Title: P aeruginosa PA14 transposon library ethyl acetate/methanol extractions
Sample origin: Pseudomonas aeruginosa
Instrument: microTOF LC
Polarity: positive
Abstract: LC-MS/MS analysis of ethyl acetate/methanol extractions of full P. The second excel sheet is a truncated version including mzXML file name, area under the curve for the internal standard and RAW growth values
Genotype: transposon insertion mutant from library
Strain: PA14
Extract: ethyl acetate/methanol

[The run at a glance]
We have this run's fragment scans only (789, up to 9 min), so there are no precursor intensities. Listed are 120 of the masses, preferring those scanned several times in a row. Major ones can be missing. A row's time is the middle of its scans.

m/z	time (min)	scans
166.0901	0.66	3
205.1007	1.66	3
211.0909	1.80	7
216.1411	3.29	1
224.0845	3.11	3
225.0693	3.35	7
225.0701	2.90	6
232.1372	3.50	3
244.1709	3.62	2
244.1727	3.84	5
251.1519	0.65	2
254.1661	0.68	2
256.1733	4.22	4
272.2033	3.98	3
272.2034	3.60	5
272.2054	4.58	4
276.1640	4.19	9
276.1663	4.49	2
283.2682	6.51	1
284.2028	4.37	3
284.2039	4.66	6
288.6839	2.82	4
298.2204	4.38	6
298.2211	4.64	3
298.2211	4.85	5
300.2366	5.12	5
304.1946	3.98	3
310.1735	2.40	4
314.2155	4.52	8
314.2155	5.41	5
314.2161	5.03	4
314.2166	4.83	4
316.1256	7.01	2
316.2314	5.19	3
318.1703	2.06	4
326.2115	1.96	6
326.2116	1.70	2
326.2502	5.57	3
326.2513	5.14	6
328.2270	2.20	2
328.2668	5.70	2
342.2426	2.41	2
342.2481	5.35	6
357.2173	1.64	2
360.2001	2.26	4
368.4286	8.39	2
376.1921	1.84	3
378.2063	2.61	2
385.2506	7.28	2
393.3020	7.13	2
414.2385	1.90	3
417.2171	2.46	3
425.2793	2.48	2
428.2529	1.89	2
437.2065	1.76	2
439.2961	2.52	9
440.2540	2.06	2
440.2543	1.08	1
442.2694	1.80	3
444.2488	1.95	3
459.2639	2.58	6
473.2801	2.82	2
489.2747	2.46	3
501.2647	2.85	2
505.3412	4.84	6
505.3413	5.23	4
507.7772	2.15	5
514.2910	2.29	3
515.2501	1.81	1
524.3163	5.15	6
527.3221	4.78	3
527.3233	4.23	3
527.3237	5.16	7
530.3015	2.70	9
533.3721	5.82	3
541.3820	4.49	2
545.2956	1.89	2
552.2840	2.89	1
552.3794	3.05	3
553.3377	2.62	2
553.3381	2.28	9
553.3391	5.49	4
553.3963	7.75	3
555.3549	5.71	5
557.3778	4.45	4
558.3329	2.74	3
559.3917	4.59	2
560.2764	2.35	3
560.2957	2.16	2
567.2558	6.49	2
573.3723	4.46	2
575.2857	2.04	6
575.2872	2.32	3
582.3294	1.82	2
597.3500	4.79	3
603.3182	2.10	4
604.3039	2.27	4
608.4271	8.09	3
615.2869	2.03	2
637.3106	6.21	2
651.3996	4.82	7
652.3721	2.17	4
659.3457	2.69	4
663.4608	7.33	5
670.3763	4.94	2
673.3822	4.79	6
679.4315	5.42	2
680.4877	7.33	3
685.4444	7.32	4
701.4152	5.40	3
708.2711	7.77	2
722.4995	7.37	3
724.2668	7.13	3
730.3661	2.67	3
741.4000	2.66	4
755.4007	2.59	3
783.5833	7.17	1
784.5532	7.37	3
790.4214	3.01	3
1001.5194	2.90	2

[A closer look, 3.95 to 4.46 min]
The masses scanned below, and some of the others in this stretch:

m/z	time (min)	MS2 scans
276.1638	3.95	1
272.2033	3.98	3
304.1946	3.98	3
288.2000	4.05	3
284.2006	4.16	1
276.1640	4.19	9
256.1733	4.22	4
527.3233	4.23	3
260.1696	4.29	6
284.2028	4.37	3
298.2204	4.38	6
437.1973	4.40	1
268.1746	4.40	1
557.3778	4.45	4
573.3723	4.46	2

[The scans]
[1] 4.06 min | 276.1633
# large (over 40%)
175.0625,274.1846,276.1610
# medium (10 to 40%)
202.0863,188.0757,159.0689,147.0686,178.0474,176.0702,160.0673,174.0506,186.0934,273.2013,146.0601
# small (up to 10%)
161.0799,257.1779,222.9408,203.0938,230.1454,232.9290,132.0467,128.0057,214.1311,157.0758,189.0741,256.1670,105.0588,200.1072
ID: Likely formula C16H21NO3 ([M+H]+, ion C16H22NO3+).
Possible structures (probability): 2-heptyl-1,3-dihydroxyquinolin-4-one, CCCCCCCc1c(O)c(=O)c2ccccc2n1O as [M+H]+: 0.14; 1-hydroxy-2-(7-hydroxyheptyl)quinolin-1-ium-4-ol, OCCCCCCCc1cc(O)c2ccccc2[n+]1O as [M+H]+: 0.11; 3-hydroxy-2-(7-hydroxyheptyl)-1H-quinolin-4-one, OCCCCCCCc1nc2ccccc2c(O)c1O as [M+H]+ (in silico): 0.11; other: 0.64
Peak formulas, by exact mass: 146.0601 C9H8NO+; 176.0702 C10H10NO2+; 186.0934 C12H12NO+; 200.1072 C13H14NO+; 202.0863 C12H12NO2+; 276.1610 C16H22NO3+ precursor

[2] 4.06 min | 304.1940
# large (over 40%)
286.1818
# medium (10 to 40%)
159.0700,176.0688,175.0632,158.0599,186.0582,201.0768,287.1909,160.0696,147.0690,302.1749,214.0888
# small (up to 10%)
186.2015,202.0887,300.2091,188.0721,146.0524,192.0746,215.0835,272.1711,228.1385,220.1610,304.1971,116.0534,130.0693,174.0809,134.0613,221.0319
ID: Tentative composition C18H26NO3+. This scan alone may not settle the call.
Peak formulas, by exact mass: 134.0613 C8H8NO+; 158.0599 C10H8NO+; 176.0688 C10H10NO2+; 188.0721 C11H10NO2+; 228.1385 C15H18NO+; 286.1818 C18H24NO2+

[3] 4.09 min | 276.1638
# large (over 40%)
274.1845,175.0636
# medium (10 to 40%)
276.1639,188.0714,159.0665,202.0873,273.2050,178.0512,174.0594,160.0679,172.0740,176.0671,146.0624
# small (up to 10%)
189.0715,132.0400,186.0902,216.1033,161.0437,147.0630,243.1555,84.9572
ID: Likely formula C16H21NO3 ([M+H]+, ion C16H22NO3+).

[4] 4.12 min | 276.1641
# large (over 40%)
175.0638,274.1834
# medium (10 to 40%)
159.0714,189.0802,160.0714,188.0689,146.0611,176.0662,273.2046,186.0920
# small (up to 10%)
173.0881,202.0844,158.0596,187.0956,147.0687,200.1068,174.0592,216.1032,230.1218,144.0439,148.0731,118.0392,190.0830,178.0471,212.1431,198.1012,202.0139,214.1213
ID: Reads as calcium adduct ion (CaC15H26NO+). This scan alone may not settle the call.

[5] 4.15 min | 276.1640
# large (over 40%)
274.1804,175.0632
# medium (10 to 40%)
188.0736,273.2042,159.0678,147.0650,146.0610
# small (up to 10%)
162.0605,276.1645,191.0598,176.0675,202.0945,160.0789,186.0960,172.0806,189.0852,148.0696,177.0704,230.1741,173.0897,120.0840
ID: Reads as calcium adduct ion (CaC15H26NO+). This scan alone may not settle the call.

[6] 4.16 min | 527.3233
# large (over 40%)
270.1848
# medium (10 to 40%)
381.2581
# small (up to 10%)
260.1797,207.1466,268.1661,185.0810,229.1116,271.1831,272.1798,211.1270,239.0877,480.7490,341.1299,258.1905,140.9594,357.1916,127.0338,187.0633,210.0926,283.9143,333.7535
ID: Tentatively Rha-C10-C10, CCCCCCCC(CC(=O)O)OC(=O)CC(CCCCCCC)OC1OC(C)C(O)C(O)C1O or a related isomer (C26H48O9, [M+Na]+). This scan alone may not settle the call.
Peak formulas, by exact mass: 185.0810 C9H13O4+; 381.2581 C20H38NaO5+

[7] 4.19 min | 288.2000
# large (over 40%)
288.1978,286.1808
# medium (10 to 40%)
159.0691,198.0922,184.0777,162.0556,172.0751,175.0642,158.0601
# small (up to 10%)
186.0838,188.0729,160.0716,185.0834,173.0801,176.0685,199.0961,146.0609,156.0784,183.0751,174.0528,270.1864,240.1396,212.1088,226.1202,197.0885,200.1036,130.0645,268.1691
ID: Tentative composition C18H26NO2+.

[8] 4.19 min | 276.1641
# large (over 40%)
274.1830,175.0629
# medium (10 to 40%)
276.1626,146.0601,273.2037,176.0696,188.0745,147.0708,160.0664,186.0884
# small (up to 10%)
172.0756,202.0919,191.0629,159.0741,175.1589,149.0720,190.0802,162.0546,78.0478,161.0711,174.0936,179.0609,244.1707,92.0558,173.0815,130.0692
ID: Reads as calcium adduct ion (CaC15H26NO+). This scan alone may not settle the call.

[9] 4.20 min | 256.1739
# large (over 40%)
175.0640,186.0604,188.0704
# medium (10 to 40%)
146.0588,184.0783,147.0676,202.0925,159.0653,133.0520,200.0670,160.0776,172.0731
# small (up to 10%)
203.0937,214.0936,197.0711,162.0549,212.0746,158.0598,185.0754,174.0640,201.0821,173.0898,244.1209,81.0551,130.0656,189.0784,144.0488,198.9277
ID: Tentative composition C17H22NO+. Much of the strong signal is not assigned to this ion.

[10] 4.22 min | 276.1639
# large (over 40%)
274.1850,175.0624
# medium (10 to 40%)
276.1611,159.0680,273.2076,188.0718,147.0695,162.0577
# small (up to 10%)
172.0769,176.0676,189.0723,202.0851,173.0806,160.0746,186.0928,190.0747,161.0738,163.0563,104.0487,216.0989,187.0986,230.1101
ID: Reads as calcium adduct ion (CaC15H26NO+). This scan alone may not settle the call.

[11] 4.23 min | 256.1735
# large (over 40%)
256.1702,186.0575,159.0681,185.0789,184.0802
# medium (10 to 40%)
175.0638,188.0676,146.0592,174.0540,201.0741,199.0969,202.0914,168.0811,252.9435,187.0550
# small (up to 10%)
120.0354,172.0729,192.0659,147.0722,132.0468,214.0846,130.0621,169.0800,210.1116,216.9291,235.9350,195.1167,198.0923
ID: Tentative composition C17H22NO+. Much of the strong signal is not assigned to this ion.

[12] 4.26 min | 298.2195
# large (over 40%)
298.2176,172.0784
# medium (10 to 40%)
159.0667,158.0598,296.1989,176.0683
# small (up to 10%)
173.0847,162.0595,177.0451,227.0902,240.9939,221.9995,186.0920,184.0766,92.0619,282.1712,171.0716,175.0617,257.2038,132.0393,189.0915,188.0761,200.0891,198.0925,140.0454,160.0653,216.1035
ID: Tentative composition C20H28NO+.

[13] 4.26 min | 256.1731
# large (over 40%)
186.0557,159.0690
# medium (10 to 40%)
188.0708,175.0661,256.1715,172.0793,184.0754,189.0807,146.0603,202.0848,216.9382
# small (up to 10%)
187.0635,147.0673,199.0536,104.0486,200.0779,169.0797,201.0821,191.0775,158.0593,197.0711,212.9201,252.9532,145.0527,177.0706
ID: Tentative composition C17H22NO+. Much of the strong signal is not assigned to this ion.

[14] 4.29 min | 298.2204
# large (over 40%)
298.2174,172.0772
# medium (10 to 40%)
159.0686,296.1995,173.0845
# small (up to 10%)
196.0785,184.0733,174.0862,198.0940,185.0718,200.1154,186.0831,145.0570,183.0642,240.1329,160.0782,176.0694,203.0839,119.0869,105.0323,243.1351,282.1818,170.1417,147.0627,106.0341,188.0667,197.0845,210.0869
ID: Tentative composition C20H28NO+. This scan alone may not settle the call.

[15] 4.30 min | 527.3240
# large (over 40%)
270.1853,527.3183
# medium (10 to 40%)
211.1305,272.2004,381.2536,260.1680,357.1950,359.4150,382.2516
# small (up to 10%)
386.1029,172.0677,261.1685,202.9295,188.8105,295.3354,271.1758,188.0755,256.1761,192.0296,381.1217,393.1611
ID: Tentatively Rha-C10-C10, CCCCCCCC(CC(=O)O)OC(=O)CC(CCCCCCC)OC1OC(C)C(O)C(O)C1O or a related isomer (C26H48O9, [M+Na]+). This scan alone may not settle the call.
Possible structures for C26H48O9 [M+Na]+ (probability): Rha-C10-C10, CCCCCCCC(CC(=O)O)OC(=O)CC(CCCCCCC)OC1OC(C)C(O)C(O)C1O: 0.33; other: 0.67
Peak formulas, by exact mass: 295.3354 C21H43+; 527.3183 C26H48NaO9+ precursor

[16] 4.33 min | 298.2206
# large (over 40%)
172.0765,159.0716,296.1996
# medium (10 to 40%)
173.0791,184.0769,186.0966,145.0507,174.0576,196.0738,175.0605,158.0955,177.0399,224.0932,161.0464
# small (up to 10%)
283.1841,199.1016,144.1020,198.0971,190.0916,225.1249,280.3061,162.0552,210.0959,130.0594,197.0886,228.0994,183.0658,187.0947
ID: Tentative composition C20H28NO+. This scan alone may not settle the call.

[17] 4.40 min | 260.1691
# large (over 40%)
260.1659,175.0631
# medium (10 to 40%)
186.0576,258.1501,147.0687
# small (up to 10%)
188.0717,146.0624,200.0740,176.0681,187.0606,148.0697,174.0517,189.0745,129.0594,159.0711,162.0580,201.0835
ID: Likely formula C16H21NO2 ([M+H]+, ion C16H22NO2+).
Possible structures for C16H21NO2 [M+H]+ (probability): 2-heptyl-3-hydroxy-4(1H)-Quinolone, CCCCCCCc1nc2ccccc2c(O)c1O: 0.23; other: 0.77
Peak formulas, by exact mass: 188.0717 C11H10NO2+; 260.1659 C16H22NO2+ precursor

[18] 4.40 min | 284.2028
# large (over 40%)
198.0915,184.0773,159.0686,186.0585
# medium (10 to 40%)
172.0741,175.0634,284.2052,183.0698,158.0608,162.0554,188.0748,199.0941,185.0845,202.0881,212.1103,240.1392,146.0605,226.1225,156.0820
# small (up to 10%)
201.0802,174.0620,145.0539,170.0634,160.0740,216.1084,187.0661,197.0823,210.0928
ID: Likely formula C19H25NO ([M+H]+, ion C19H26NO+).
Peak formulas, by exact mass: 146.0605 C9H8NO+; 156.0820 C11H10N+; 158.0608 C10H8NO+; 172.0741 C11H10NO+; 184.0773 C12H10NO+; 198.0915 C13H12NO+; 226.1225 C15H16NO+; 240.1392 C16H18NO+

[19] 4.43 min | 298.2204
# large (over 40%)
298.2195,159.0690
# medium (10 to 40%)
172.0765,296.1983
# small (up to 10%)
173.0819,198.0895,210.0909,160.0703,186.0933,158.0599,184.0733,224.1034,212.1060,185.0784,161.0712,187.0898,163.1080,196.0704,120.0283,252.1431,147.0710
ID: Tentatively CCCCCCCCC=CCc1cc(=O)c2ccccc2[nH]1 or a related isomer (C20H27NO, [M+H]+).
Peak formulas, by exact mass: 158.0599 C10H8NO+; 172.0765 C11H10NO+; 186.0933 C12H12NO+; 198.0895 C13H12NO+; 212.1060 C14H14NO+; 298.2195 C20H28NO+ precursor

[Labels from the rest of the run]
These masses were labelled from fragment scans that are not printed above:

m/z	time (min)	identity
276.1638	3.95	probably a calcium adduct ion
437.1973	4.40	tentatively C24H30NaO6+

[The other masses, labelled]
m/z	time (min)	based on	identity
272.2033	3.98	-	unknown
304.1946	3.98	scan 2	tentatively C18H26NO3+
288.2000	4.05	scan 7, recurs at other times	tentatively C18H26NO2+ (perhaps background, or a peak's tail)
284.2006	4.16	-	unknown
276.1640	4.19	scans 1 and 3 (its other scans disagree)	probably C16H21NO3 [M+H]+
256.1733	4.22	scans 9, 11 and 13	tentatively C17H22NO+ (the spectrum may be mixed)
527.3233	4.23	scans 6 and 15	tentatively Rha-C10-C10 or an isomer, C26H48O9 [M+Na]+
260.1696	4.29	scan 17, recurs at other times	probably C16H21NO2 [M+H]+ (perhaps background, or a peak's tail)
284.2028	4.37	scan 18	probably C19H25NO [M+H]+
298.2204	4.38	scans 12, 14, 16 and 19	tentatively CCCCCCCCC=CCc1cc(=O)c2ccccc2[nH]1 or an isomer, C20H27NO [M+H]+
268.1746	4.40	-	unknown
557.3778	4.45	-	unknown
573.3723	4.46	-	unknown